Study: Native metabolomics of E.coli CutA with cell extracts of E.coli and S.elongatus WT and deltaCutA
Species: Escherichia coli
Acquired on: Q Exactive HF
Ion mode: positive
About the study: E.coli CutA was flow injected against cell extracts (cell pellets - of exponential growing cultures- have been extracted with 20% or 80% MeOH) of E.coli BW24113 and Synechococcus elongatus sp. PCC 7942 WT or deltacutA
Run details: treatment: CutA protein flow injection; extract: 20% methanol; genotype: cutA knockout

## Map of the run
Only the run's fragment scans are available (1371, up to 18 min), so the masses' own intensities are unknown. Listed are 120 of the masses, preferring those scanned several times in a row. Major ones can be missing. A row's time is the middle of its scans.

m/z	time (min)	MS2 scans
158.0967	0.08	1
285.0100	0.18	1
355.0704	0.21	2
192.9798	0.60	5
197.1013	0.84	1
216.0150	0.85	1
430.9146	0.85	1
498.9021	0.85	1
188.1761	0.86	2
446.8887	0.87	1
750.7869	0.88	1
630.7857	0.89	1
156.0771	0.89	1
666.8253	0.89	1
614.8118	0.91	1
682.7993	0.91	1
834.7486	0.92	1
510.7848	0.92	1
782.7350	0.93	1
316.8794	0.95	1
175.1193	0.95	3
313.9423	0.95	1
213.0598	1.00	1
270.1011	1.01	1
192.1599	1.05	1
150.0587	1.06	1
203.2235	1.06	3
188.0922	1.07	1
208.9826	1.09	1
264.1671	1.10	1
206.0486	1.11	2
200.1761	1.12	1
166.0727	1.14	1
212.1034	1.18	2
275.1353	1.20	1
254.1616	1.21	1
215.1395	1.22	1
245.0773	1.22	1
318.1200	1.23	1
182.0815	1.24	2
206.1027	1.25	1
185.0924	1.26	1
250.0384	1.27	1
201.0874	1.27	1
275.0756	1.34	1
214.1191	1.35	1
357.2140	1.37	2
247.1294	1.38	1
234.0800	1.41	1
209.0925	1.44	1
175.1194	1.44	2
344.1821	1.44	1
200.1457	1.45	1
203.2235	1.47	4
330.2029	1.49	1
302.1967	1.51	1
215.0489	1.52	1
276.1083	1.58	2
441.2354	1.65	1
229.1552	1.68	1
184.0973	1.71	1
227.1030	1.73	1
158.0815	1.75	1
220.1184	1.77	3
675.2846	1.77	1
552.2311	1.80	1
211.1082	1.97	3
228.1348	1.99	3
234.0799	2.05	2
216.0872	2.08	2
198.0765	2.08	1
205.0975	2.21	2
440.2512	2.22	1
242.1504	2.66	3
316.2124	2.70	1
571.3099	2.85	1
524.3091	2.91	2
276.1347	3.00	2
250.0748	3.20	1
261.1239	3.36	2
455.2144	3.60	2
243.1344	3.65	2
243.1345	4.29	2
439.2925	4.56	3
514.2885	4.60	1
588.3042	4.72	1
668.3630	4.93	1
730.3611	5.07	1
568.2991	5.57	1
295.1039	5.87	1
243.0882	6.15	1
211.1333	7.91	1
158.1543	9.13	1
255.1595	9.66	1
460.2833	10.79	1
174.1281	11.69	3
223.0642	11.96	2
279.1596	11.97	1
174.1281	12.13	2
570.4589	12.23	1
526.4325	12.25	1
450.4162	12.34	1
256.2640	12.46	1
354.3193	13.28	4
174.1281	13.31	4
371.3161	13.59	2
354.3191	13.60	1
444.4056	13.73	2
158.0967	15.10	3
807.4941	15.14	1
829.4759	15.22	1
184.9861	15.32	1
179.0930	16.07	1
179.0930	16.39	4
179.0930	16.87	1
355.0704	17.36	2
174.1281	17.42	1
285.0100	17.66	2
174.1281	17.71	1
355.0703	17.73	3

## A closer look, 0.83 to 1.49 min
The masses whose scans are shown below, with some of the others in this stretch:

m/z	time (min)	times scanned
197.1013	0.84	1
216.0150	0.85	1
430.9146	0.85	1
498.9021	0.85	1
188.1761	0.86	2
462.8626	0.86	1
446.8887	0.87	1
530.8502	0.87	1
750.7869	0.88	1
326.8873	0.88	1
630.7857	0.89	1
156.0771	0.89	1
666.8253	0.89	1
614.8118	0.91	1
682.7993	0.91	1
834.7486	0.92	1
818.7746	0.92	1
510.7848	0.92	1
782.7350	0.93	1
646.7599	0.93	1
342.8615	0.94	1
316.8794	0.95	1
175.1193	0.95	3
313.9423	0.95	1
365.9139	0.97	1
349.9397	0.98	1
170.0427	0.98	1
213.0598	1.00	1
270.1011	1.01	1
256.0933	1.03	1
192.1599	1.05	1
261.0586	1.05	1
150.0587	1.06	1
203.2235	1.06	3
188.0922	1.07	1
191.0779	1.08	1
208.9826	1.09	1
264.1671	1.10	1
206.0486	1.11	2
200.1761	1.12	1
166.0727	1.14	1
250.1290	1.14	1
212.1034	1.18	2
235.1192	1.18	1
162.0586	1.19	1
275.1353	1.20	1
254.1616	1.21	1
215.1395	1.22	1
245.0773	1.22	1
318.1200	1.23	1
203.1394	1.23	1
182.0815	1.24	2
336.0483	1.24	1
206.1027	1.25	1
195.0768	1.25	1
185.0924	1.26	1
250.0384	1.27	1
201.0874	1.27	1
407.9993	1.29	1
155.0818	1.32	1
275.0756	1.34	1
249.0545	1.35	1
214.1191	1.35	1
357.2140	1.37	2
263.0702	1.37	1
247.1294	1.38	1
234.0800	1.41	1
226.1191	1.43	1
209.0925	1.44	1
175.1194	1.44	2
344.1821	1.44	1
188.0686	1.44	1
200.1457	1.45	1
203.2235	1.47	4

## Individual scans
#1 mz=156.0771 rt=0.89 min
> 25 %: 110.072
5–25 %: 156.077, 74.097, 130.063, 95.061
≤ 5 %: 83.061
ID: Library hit: histidine; C6H9N3O2; [M+H]+; NC(Cc1cnc[nH]1)C(=O)O. Compound class: Organic acids and derivatives > Carboxylic acids and derivatives.
Annotated peaks: m/z 83.061 C4H7N2+ loss of C2H3NO2; m/z 95.061 C5H7N2+ loss of CH3NO2; m/z 110.072 C5H8N3+ histidine immonium; m/z 156.077 C6H10N3O2+ (precursor)

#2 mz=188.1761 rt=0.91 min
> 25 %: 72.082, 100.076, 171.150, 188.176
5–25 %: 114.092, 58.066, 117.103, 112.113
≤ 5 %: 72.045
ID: C9H21N3O, seen as [M+H]+. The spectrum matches N1-Acetylspermidine, CC(=O)NCCCNCCCCN (MSI level 2). Compound class: Carboximidic acids and derivatives.
Annotated peaks: m/z 58.066 C3H8N+ loss of C6H14N2O; m/z 72.045 C3H6NO+ loss of C6H16N2; m/z 72.082 C4H10N+ loss of C5H12N2O; m/z 100.076 C5H10NO+ loss of C4H12N2; m/z 112.113 C7H14N+ loss of C2H8N2O; m/z 114.092 C6H12NO+ loss of C3H10N2; m/z 117.103 C5H13N2O+ loss of C4H9N; m/z 171.150 C9H19N2O+ loss of NH3; m/z 188.176 C9H22N3O+ (precursor)

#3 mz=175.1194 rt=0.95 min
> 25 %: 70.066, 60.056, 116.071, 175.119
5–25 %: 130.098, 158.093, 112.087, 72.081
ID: [M+H]+ of Arginine (C6H14N4O2); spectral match. N=C(N)NCCCC(N)C(=O)O.
Annotated peaks: m/z 70.066 C4H8N+ loss of C2H7N3O2; m/z 72.081 C4H10N+ loss of C2H5N3O2; m/z 112.087 C5H10N3+ loss of CH5NO2; m/z 116.071 C5H10NO2+ loss of CH5N3; m/z 130.098 C5H12N3O+ loss of CH3NO; m/z 158.093 C6H12N3O2+ loss of NH3; m/z 175.119 C6H15N4O2+ (precursor)

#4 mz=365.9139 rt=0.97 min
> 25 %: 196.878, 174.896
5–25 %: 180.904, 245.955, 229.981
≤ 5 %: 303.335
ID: Reads as inorganic or metal-containing ion.

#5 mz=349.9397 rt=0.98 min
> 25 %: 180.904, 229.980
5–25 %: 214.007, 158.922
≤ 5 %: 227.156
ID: Reads as inorganic or metal-containing ion.

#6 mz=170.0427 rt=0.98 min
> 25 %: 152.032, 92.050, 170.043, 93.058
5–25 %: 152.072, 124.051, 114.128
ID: [M+Na]+ of C5H9NO4: glutamic acid, NC(CCC(=O)O)C(=O)O. Likely class: Carboxylic acids and derivatives.
Annotated peaks: m/z 152.032 C5H7NNaO3+ loss of H2O; m/z 170.043 C5H9NNaO4+ (precursor)
Candidates for C5H9NO4 [M+Na]+, with the chance of each: 0.90 glutamic acid, NC(CCC(=O)O)C(=O)O; 0.10 none of these

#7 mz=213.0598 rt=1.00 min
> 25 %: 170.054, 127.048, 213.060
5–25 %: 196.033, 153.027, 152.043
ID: Ion C5H10N4NaO4+, likely [M+Na]+ of C5H10N4O4; structure open. Likely class: Carboxylic acids and derivatives.
Annotated peaks: m/z 127.048 C3H8N2NaO2+ loss of C2H2N2O2; m/z 152.043 C4H7N3NaO2+ loss of CH3NO2; m/z 153.027 C4H6N2NaO3+ loss of CH4N2O; m/z 170.054 C4H9N3NaO3+ loss of HNCO; m/z 196.033 C5H7N3NaO4+ loss of NH3; m/z 213.060 C5H10N4NaO4+ (precursor)
Candidates for C5H10N4O4 [M+Na]+, with the chance of each: 0.15 2,3-bis(carbamoylamino)propanoic acid, NC(=O)NCC(NC(N)=O)C(=O)O (in silico); 0.07 NC(=O)N(CC(N)C(=O)O)C(N)=O (in silico); 0.78 none of these

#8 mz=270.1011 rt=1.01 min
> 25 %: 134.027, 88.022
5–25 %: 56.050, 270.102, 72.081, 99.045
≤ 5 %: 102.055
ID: Ion C9H20NO6S+, likely [M+H]+ of C9H19NO6S; structure open.
Annotated peaks: m/z 56.050 C3H6N+; m/z 72.081 C4H10N+ loss of C5H10O6S; m/z 88.022 C3H6NS+ loss of C6H14O6; m/z 99.045 C5H7O2+; m/z 102.055 C4H8NO2+ loss of C5H12O4S; m/z 134.027 C4H8NO2S+ loss of C5H12O4; m/z 270.102 C9H20NO6S+ (precursor)
Candidates for C9H19NO6S [M+H]+, with the chance of each: 0.18 NC(CCSCC(O)C(O)C(O)CO)C(=O)O (in silico); 0.82 none of these

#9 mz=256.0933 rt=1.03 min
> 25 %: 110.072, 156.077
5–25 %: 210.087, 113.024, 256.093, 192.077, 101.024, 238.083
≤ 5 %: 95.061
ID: Ion C10H14N3O5+, likely [M+H]+ of C10H13N3O5; structure open. Likely class: Carboxylic acids and derivatives.
Annotated peaks: m/z 95.061 C5H7N2+ loss of C5H7NO5; m/z 101.024 C4H5O3+ loss of C6H9N3O2; m/z 110.072 C5H8N3+ loss of C5H6O5; m/z 113.024 C5H5O3+ loss of C5H9N3O2; m/z 156.077 C6H10N3O2+ loss of C4H4O3; m/z 192.077 C9H10N3O2+ loss of CH2O2 + H2O; m/z 210.087 C9H12N3O3+ loss of CH2O2; m/z 238.083 C10H12N3O4+ loss of H2O; m/z 256.093 C10H14N3O5+ (precursor)
Candidates for C10H13N3O5 [M+H]+, with the chance of each: 0.10 O=C(O)CCC(=O)NC(Cc1cnc[nH]1)C(=O)O (in silico); 0.90 none of these

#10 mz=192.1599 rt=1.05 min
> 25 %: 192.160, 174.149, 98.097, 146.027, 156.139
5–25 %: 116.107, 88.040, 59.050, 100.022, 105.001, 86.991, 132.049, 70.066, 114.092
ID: [M+H]+ of C9H21NO3; best candidate, uncertain: Triisopropanolamine, CC(O)CN(CC(C)O)CC(C)O. Likely class: Organonitrogen compounds.
Annotated peaks: m/z 59.050 C3H7O+ loss of C6H15NO2; m/z 70.066 C4H8N+; m/z 88.040 C3H6NO2+; m/z 98.097 C6H12N+; m/z 114.092 C6H12NO+; m/z 116.107 C6H14NO+ loss of C3H8O2; m/z 156.139 C9H18NO+ loss of 2 H2O; m/z 174.149 C9H20NO2+ loss of H2O; m/z 192.160 C9H22NO3+ (precursor)
Candidates for C9H21NO3 [M+H]+, with the chance of each: 0.63 Triisopropanolamine, CC(O)CN(CC(C)O)CC(C)O; 0.05 1-[2-hydroxypropan-2-yl(1-hydroxypropyl)amino]propan-1-ol, CCC(O)N(C(O)CC)C(C)(C)O; 0.32 none of these

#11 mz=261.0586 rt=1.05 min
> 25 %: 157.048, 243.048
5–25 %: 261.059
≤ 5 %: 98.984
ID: Ion C8H14NaO8+, likely [M+Na]+ of C8H14O8; structure open.
Annotated peaks: m/z 157.048 C5H10NaO4+ loss of C3H4O4; m/z 243.048 C8H12NaO7+ loss of H2O; m/z 261.059 C8H14NaO8+ (precursor)
Candidates for C8H14O8 [M+Na]+, with the chance of each: 0.29 3-Deoxy-manno-oct-2-ulosonic acid, O=C(O)C1(O)CC(O)C(O)C(C(O)CO)O1; 0.04 O=C(O)C1(O)CC(O)C(C(O)C(O)CO)O1; 0.03 CC(O)C(O)C(O)C(O)C(O)C(=O)C(=O)O (in silico); 0.64 none of these

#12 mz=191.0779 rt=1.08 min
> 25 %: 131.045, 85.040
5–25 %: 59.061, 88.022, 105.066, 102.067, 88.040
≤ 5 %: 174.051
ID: Ion C5H11N4O4+, likely [M+H]+ of C5H10N4O4; structure open. Likely class: Carboxylic acids and derivatives.
Annotated peaks: m/z 59.061 C2H7N2+ loss of C3H4N2O4; m/z 85.040 C3H5N2O+ loss of C2H6N2O3; m/z 88.040 C3H6NO2+ loss of C2H5N3O2; m/z 102.067 C3H8N3O+ loss of C2H3NO3; m/z 105.066 C3H9N2O2+ loss of C2H2N2O2; m/z 131.045 C4H7N2O3+ loss of CH4N2O; m/z 174.051 C5H8N3O4+ loss of NH3
Candidates for C5H10N4O4 [M+H]+, with the chance of each: 0.11 2,3-bis(carbamoylamino)propanoic acid, NC(=O)NCC(NC(N)=O)C(=O)O (in silico); 0.09 NC(=O)NC(=O)NCC(N)C(=O)O (in silico); 0.80 none of these

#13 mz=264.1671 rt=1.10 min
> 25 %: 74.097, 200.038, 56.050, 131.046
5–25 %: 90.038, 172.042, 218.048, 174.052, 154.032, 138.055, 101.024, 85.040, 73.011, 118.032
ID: Small ions: 85.040 C3H5N2O+. Formula: undetermined. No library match.

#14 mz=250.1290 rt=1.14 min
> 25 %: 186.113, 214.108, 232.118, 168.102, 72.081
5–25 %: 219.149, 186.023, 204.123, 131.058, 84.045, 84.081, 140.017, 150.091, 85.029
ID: Ion C10H20NO6+, likely [M+H]+ of C10H19NO6; structure open. Likely class: Carboxylic acids and derivatives.
Annotated peaks: m/z 72.081 C4H10N+ loss of C6H10O6; m/z 84.045 C4H6NO+ loss of C6H14O5; m/z 84.081 C5H10N+ loss of C5H10O6; m/z 85.029 C4H5O2+ loss of C6H15NO4; m/z 150.091 C9H12NO+; m/z 168.102 C9H14NO2+; m/z 186.113 C9H16NO3+ loss of CH2O2 + H2O; m/z 204.123 C9H18NO4+ loss of CH2O2; m/z 214.108 C10H16NO4+ loss of 2 H2O; m/z 232.118 C10H18NO5+ loss of H2O
Candidates for C10H19NO6 [M+H]+, with the chance of each: 0.14 CC(C)C(NCC1(O)OCC(O)C1O)C(=O)O (in silico); 0.13 CC(C)C(NCC(=O)C(O)C(O)CO)C(=O)O; 0.04 O=C(O)CCCCNCC1(O)OCC(O)C1O; 0.69 none of these

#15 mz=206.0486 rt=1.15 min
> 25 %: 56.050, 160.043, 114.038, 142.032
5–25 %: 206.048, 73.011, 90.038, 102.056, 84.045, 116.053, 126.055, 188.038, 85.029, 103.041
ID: Ion C7H12NO4S+, likely [M+H]+ of C7H11NO4S; structure open.
Annotated peaks: m/z 56.050 C3H6N+ loss of C4H6O4S; m/z 73.011 C3H5S+ loss of C4H7NO4; m/z 84.045 C4H6NO+ loss of C3H6O3S; m/z 85.029 C4H5O2+ loss of C3H7NO2S; m/z 90.038 C3H8NS+ loss of C4H4O4; m/z 102.056 C4H8NO2+ loss of C3H4O2S; m/z 114.038 C5H8NS+ loss of C2H4O4; m/z 116.053 C5H10NS+ loss of C2H2O4; m/z 126.055 C6H8NO2+ loss of CH4O2S; m/z 142.032 C6H8NOS+ loss of CH2O2 + H2O; m/z 160.043 C6H10NO2S+ loss of CH2O2; m/z 188.038 C7H10NO3S+ loss of H2O; m/z 206.048 C7H12NO4S+ (precursor)
Candidates for C7H11NO4S [M+H]+, with the chance of each: 0.16 CC1(C(=O)O)NC(C(=O)O)CCS1 (in silico); 0.16 1,4-thiazepane-3,5-dicarboxylic acid, O=C(O)C1CCSCC(C(=O)O)N1; 0.04 2-ethyl-1,3-thiazolidine-2,4-dicarboxylic acid, CCC1(C(=O)O)NC(C(=O)O)CS1; 0.64 none of these

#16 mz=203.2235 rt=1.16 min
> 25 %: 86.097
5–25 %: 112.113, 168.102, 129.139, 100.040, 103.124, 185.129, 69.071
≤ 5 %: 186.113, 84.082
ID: Ion C10H27N4+, likely [M+H]+ of C10H26N4; structure open. Likely class: Organonitrogen compounds.
Annotated peaks: m/z 69.071 C5H9+; m/z 84.082 C5H10N+; m/z 86.097 C5H12N+ loss of C5H15N3; m/z 103.124 C5H15N2+ loss of C5H12N2; m/z 129.139 C7H17N2+ loss of C3H10N2
Candidates for C10H26N4 [M+H]+, with the chance of each: 0.17 Spermine, NCCCNCCCCNCCCN; 0.83 none of these

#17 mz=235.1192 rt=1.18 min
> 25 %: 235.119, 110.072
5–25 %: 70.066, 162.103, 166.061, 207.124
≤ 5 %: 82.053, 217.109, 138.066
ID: Composition C11H15N4O2+; not identified further. Likely class: Carboxylic acids and derivatives.
Annotated peaks: m/z 70.066 C4H8N+ loss of C7H7N3O2; m/z 110.072 C5H8N3+ loss of C6H7NO2; m/z 138.066 C6H8N3O+ loss of C5H7NO; m/z 162.103 C9H12N3+ loss of C2H3NO2; m/z 166.061 C7H8N3O2+ loss of C4H7N; m/z 207.124 C10H15N4O+ loss of CO; m/z 217.109 C11H13N4O+ loss of H2O; m/z 235.119 C11H15N4O2+ (precursor)

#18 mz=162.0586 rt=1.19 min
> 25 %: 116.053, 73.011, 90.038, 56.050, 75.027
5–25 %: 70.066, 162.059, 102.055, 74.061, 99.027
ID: Composition C6H12NO2S+; not identified further.
Annotated peaks: m/z 56.050 C3H6N+ loss of C3H6O2S; m/z 70.066 C4H8N+ loss of C2H4O2S; m/z 73.011 C3H5S+ loss of C3H7NO2; m/z 74.061 C3H8NO+ loss of C3H4OS; m/z 75.027 C3H7S+ loss of C3H5NO2; m/z 90.038 C3H8NS+ loss of C3H4O2; m/z 99.027 C5H7S+ loss of CH5NO2; m/z 102.055 C4H8NO2+ loss of C2H4S; m/z 116.053 C5H10NS+ loss of CH2O2; m/z 162.059 C6H12NO2S+ (precursor)
Candidates for C6H11NO2S [M+H]+, with the chance of each: 0.07 2-methyl-1,3-thiazinane-4-carboxylic acid, CC1NC(C(=O)O)CCS1; 0.06 2-(ethenylamino)-4-sulfanylbutanoic acid, C=CNC(CCS)C(=O)O; 0.05 O=C1SCCC1NCCO (in silico); 0.82 none of these

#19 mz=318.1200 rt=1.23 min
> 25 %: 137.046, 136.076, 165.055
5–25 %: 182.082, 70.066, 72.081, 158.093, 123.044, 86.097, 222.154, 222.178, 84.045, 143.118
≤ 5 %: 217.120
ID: Formula candidates: C14H16N5O4+, score 0.58; C14H24NO3S2+, score 0.41. If right, neutral C14H15N5O4, [M+H]+. Under C14H16N5O4+: assigned ions: 182.082 C9H12NO3+, 165.055 C9H9O3+, 158.093 C6H12N3O2+, 137.046 C5H5N4O+, 136.076 C8H10NO+, 123.044 C7H7O2+, 84.045 C4H6NO+, 72.081 C4H10N+, 70.066 C4H8N+. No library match.

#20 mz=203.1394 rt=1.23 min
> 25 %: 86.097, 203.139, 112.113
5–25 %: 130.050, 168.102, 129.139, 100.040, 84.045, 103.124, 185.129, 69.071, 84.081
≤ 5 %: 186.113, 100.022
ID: Composition C9H19N2O3+; not identified further.
Annotated peaks: m/z 69.071 C5H9+ loss of C4H10N2O3; m/z 84.045 C4H6NO+ loss of C5H13NO2; m/z 84.081 C5H10N+ loss of C4H9NO3; m/z 86.097 C5H12N+ loss of C4H7NO3; m/z 100.040 C4H6NO2+ loss of C5H13NO; m/z 103.124 C5H15N2+ loss of C4H4O3; m/z 112.113 C7H14N+ loss of C2H5NO3; m/z 129.139 C7H17N2+ loss of C2H2O3; m/z 130.050 C5H8NO3+ loss of C4H11N; m/z 168.102 C9H14NO2+ loss of H2O + NH3; m/z 185.129 C9H17N2O2+ loss of H2O; m/z 186.113 C9H16NO3+ loss of NH3; m/z 203.139 C9H19N2O3+ (precursor)

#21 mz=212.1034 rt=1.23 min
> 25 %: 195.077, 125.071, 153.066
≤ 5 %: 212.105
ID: Ion C9H14N3O3+, likely [M+H]+ of C9H13N3O3; structure open. Likely class: Carboxylic acids and derivatives.
Annotated peaks: m/z 125.071 C6H9N2O+ loss of C3H5NO2; m/z 153.066 C7H9N2O2+ loss of C2H5NO; m/z 195.077 C9H11N2O3+ loss of NH3; m/z 212.105 C9H14N3O3+ (precursor)
Candidates for C9H13N3O3 [M+H]+, with the chance of each: 0.12 NC(=O)CC1NC(=O)C2CCCN2C1=O (in silico); 0.88 none of these

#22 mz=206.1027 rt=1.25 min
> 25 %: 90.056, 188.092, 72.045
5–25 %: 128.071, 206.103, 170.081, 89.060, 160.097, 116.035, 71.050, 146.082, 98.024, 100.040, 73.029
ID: Ion C8H16NO5+, likely [M+H]+ of C8H15NO5; structure open.
Annotated peaks: m/z 71.050 C4H7O+ loss of C4H9NO4; m/z 72.045 C3H6NO+ loss of C5H10O4; m/z 73.029 C3H5O2+ loss of C5H11NO3; m/z 89.060 C4H9O2+ loss of C4H7NO3; m/z 90.056 C3H8NO2+ loss of C5H8O3; m/z 98.024 C4H4NO2+; m/z 100.040 C4H6NO2+ loss of C4H10O3; m/z 116.035 C4H6NO3+ loss of C4H10O2; m/z 128.071 C6H10NO2+ loss of C2H6O3; m/z 146.082 C6H12NO3+ loss of C2H4O2; m/z 160.097 C7H14NO3+ loss of CH2O2; m/z 170.081 C8H12NO3+ loss of 2 H2O; m/z 188.092 C8H14NO4+ loss of H2O; m/z 206.103 C8H16NO5+ (precursor)
Candidates for C8H15NO5 [M+H]+, with the chance of each: 0.12 3-[(2,3-dihydroxy-3-methylbutanoyl)amino]propanoic acid, CC(C)(O)C(O)C(=O)NCCC(=O)O; 0.05 3-[(2,4-dihydroxy-3-methylbutanoyl)amino]propanoic acid, CC(CO)C(O)C(=O)NCCC(=O)O; 0.83 none of these

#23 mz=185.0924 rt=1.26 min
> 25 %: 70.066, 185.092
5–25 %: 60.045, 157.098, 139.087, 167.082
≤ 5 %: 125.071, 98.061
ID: Composition C8H13N2O3+; not identified further. Likely class: Carboxylic acids and derivatives.
Annotated peaks: m/z 60.045 C2H6NO+ loss of C6H7NO2; m/z 70.066 C4H8N+ loss of C4H5NO3; m/z 98.061 C5H8NO+ loss of C3H5NO2; m/z 125.071 C6H9N2O+ loss of C2H4O2; m/z 139.087 C7H11N2O+ loss of CH2O2; m/z 157.098 C7H13N2O2+ loss of CO; m/z 167.082 C8H11N2O2+ loss of H2O; m/z 185.092 C8H13N2O3+ (precursor)
Candidates for C8H12N2O3 [M+H]+, with the chance of each: 0.47 O=C1NC(CO)C(=O)N2CCCC12; 0.53 none of these

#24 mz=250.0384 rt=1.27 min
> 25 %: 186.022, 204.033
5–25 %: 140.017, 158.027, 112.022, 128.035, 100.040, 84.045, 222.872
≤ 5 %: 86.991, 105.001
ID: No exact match. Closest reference: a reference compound, O=C(O)CCC(NC(CS)C(=O)O)C(=O)O ([M+H]+ 252.0536), shifted by -2.0157 (-H2). (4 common, 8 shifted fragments) That gives C8H11NO6S ([M+H]+). Reads as two fewer hydrogens (one more ring or double bond). The formula is firmer than the structure.
Annotated peaks: m/z 84.045 C4H6NO+ loss of C4H6O5S; m/z 86.991 C3H3OS+ loss of C5H9NO5; m/z 100.040 C4H6NO2+ loss of C4H6O4S; m/z 105.001 C3H5O2S+ loss of C5H7NO4; m/z 112.022 C5H6NS+ loss of C3H6O6; m/z 128.035 C5H6NO3+ loss of C3H6O3S; m/z 140.017 C6H6NOS+ loss of C2H6O5; m/z 158.027 C6H8NO2S+ loss of C2H4O4; m/z 186.022 C7H8NO3S+ loss of CH2O2 + H2O; m/z 204.033 C7H10NO4S+ loss of CH2O2

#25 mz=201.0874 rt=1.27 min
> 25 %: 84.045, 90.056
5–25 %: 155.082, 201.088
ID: Composition C8H13N2O4+; not identified further. Likely class: Carboxylic acids and derivatives.
Annotated peaks: m/z 84.045 C4H6NO+ loss of C4H7NO3; m/z 90.056 C3H8NO2+ loss of C5H5NO2; m/z 155.082 C7H11N2O2+ loss of CH2O2; m/z 201.088 C8H13N2O4+ (precursor)

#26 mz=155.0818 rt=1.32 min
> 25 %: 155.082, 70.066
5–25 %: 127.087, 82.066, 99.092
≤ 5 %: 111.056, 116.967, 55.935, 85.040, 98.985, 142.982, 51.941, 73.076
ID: Composition C7H11N2O2+; not identified further. Likely class: Carboxylic acids and derivatives. Possibly formed in the source.
Annotated peaks: m/z 70.066 C4H8N+ loss of C3H3NO2; m/z 73.076 C3H9N2+ loss of C4H2O2; m/z 82.066 C5H8N+ loss of C2H3NO2; m/z 85.040 C3H5N2O+ loss of C4H6O; m/z 99.092 C5H11N2+ loss of C2O2; m/z 111.056 C5H7N2O+ loss of C2H4O; m/z 127.087 C6H11N2O+ loss of CO; m/z 155.082 C7H11N2O2+ (precursor)

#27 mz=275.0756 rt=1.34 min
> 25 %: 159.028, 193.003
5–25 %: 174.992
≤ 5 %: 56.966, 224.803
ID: [2M+Na]+ of C5H6N2O2; best candidate, uncertain: Thymine, Cc1cnc(O)nc1O. This ion alone may not settle the call.
Annotated peaks: m/z 159.028 C5H4N4NaO+ loss of C5H8O3

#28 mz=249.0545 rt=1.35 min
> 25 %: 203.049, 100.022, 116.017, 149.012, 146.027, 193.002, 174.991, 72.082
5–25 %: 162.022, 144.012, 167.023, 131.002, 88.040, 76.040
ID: Ion C8H13N2O5S+, likely [M+H]+ of C8H12N2O5S; structure open. Likely class: Carboxylic acids and derivatives.
Annotated peaks: m/z 72.082 C4H10N+ loss of C4H3NO5S; m/z 76.040 C2H6NO2+ loss of C6H7NO3S; m/z 88.040 C3H6NO2+ loss of C5H7NO3S; m/z 100.022 C4H6NS+ loss of C4H7NO5; m/z 116.017 C4H6NOS+ loss of C4H7NO4; m/z 144.012 C5H6NO2S+ loss of C3H7NO3; m/z 146.027 C5H8NO2S+ loss of C3H5NO3; m/z 162.022 C5H8NO3S+ loss of C3H5NO2; m/z 167.023 C7H5NO4+•; m/z 203.049 C7H11N2O3S+ loss of CH2O2
Candidates for C8H12N2O5S [M+H]+, with the chance of each: 0.17 CC1(C(=O)O)NC(C(=O)NCC(=O)O)CS1 (in silico); 0.03 O=C(O)CNC(=O)C1CSCC(C(=O)O)N1 (in silico); 0.80 none of these

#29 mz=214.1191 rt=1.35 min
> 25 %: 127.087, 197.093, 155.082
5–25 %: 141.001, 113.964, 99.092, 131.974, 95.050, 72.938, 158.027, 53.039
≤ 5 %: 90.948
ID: Ion C9H16N3O3+, likely [M+H]+ of C9H15N3O3; structure open. Likely class: Carboxylic acids and derivatives.
Annotated peaks: m/z 53.039 C4H5+ loss of C5H11N3O3; m/z 95.050 C6H7O+ loss of C3H9N3O2; m/z 99.092 C5H11N2+ loss of C4H5NO3; m/z 127.087 C6H11N2O+ loss of C3H5NO2; m/z 155.082 C7H11N2O2+ loss of C2H5NO; m/z 197.093 C9H13N2O3+ loss of NH3
Candidates for C9H15N3O3 [M+H]+, with the chance of each: 0.21 2-[(2S,5S)-3,6-dioxo-5-propan-2-ylpiperazin-2-yl]acetamide, CC(C)C1NC(=O)C(CC(N)=O)NC1=O (in silico); 0.79 none of these

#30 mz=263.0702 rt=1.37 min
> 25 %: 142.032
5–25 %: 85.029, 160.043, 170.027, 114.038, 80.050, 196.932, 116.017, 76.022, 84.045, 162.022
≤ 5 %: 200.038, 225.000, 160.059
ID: Composition C9H15N2O5S+; not identified further. Likely class: Carboxylic acids and derivatives.
Annotated peaks: m/z 76.022 C2H6NS+ loss of C7H9NO5; m/z 80.050 C5H6N+ loss of C4H9NO5S; m/z 84.045 C4H6NO+ loss of C5H9NO4S; m/z 85.029 C4H5O2+ loss of C5H10N2O3S; m/z 114.038 C5H8NS+ loss of C4H7NO5; m/z 116.017 C4H6NOS+ loss of C5H9NO4; m/z 142.032 C6H8NOS+ loss of C3H7NO4; m/z 160.043 C6H10NO2S+ loss of C3H5NO3; m/z 162.022 C5H8NO3S+ loss of C4H7NO2; m/z 170.027 C7H8NO2S+ loss of C2H7NO3; m/z 200.038 C8H10NO3S+ loss of CH5NO2
Candidates for C9H16N2O6S [M+H-H2O]+, with the chance of each: 0.16 O=C(O)CCC(O)NC(CS)C(=O)NCC(=O)O (in silico); 0.84 none of these

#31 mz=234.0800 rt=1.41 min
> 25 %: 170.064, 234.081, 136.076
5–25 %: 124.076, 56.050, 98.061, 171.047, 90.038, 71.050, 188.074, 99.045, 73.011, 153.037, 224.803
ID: Ion C9H16NO4S+, likely [M+H]+ of C9H15NO4S; structure open. Likely class: Carboxylic acids and derivatives.
Annotated peaks: m/z 56.050 C3H6N+ loss of C6H10O4S; m/z 71.050 C4H7O+ loss of C5H9NO3S; m/z 73.011 C3H5S+ loss of C6H11NO4; m/z 90.038 C3H8NS+ loss of C6H8O4; m/z 98.061 C5H8NO+ loss of C4H8O3S; m/z 99.045 C5H7O2+ loss of C4H9NO2S; m/z 124.076 C7H10NO+ loss of C2H6O3S; m/z 136.076 C8H10NO+; m/z 153.037 C8H9OS+; m/z 170.064 C8H12NOS+ loss of CH2O2 + H2O; m/z 171.047 C8H11O2S+ loss of CH5NO2; m/z 188.074 C8H14NO2S+ loss of CH2O2; m/z 234.081 C9H16NO4S+ (precursor)

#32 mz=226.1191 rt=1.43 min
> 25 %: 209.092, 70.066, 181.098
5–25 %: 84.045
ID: Composition C10H16N3O3+; not identified further. Possibly formed in the source.
Annotated peaks: m/z 70.066 C4H8N+ loss of C6H8N2O3; m/z 84.045 C4H6NO+ loss of C6H10N2O2; m/z 181.098 C9H13N2O2+ loss of CH3NO; m/z 209.092 C10H13N2O3+ loss of NH3

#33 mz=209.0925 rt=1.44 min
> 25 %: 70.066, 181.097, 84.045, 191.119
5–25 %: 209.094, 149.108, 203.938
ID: Composition C10H13N2O3+; not identified further. Likely class: Carboxylic acids and derivatives.
Annotated peaks: m/z 70.066 C4H8N+ loss of C6H5NO3; m/z 84.045 C4H6NO+ loss of C6H7NO2; m/z 181.097 C9H13N2O2+ loss of CO; m/z 209.094 C10H13N2O3+ (precursor)
Candidates, with the chance of each: 0.21 1,7-diazatricyclo[7.3.0.03,7]dodecane-2,6,8-trione, O=C1C2CCC(=O)N2C(=O)C2CCCN12 as [M+H]+; 0.10 Cyclo(Pro-Glu), O=C(O)CCC1NC(=O)C2CCCN2C1=O as [M+H-H2O]+; 0.06 PyroGlu-Pro, O=C1CCC(C(=O)N2CCCC2C(=O)O)N1 as [M+H-H2O]+; 0.63 none of these

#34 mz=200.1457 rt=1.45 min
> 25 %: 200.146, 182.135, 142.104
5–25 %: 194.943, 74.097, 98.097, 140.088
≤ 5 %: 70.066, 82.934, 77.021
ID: Losses from the precursor: H2O to 182.135. Small ions: 98.097 C6H12N+, 74.097 C4H12N+. Formula: undetermined. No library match.

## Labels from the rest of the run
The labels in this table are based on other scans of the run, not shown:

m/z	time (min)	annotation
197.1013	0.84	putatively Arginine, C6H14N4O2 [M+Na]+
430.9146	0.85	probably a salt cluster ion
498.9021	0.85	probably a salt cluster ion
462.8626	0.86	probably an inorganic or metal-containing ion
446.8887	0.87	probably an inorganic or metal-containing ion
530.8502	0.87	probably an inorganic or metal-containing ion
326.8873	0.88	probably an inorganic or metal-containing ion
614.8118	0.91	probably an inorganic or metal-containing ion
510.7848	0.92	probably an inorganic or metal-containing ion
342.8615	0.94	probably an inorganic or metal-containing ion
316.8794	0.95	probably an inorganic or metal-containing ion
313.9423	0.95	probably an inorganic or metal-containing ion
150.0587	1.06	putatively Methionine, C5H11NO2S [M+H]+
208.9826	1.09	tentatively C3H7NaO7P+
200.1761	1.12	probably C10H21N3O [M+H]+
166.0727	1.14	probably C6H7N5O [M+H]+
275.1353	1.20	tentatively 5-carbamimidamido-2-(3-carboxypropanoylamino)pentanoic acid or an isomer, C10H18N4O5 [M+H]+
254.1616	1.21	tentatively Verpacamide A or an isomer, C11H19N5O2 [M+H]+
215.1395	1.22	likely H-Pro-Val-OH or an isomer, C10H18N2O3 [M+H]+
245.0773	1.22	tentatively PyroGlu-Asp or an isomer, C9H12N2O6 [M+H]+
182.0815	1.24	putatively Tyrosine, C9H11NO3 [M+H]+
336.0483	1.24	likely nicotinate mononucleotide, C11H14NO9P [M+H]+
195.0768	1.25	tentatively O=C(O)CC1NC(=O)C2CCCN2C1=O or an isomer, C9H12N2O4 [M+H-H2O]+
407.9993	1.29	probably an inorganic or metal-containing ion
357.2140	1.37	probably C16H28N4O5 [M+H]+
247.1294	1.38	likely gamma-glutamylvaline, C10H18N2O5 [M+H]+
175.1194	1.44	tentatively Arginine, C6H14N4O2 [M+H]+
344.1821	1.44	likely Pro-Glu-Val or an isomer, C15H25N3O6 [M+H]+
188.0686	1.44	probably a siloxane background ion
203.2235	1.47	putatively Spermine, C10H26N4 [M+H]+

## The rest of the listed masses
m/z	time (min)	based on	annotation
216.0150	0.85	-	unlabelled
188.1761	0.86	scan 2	putatively N1-Acetylspermidine, C9H21N3O [M+H]+
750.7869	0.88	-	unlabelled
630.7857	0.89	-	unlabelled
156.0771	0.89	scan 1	putatively histidine, C6H9N3O2 [M+H]+
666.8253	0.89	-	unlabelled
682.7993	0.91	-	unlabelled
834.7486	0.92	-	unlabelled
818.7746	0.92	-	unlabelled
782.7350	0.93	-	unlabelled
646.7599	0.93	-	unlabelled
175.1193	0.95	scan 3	putatively Arginine, C6H14N4O2 [M+H]+
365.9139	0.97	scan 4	probably an inorganic or metal-containing ion
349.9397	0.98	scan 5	probably an inorganic or metal-containing ion
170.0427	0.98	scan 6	glutamic acid, C5H9NO4 [M+Na]+
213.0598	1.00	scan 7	probably C5H10N4O4 [M+Na]+
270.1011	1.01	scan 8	probably C9H19NO6S [M+H]+
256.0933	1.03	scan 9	probably C10H13N3O5 [M+H]+
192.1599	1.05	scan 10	tentatively Triisopropanolamine, C9H21NO3 [M+H]+, usually a lab contaminant
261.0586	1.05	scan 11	probably C8H14O8 [M+Na]+
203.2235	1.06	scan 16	probably C10H26N4 [M+H]+
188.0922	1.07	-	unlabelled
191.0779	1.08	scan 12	probably C5H10N4O4 [M+H]+
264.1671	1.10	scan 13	unlabelled
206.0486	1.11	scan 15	probably C7H11NO4S [M+H]+
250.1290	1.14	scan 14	probably C10H19NO6 [M+H]+
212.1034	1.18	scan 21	probably C9H13N3O3 [M+H]+
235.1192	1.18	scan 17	C11H15N4O2+
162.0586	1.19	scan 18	C6H12NO2S+
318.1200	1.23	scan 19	unlabelled
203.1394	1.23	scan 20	C9H19N2O3+
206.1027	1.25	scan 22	probably C8H15NO5 [M+H]+
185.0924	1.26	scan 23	C8H13N2O3+
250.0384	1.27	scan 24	probably C8H11NO6S [M+H]+
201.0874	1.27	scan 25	C8H13N2O4+
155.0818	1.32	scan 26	C7H11N2O2+
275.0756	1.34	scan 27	tentatively Thymine, C5H6N2O2 [2M+Na]+
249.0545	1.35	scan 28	probably C8H12N2O5S [M+H]+
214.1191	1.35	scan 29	probably C9H15N3O3 [M+H]+
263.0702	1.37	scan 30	C9H15N2O5S+
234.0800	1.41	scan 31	probably C9H15NO4S [M+H]+
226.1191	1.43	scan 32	C10H16N3O3+
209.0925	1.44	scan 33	C10H13N2O3+
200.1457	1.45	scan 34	unlabelled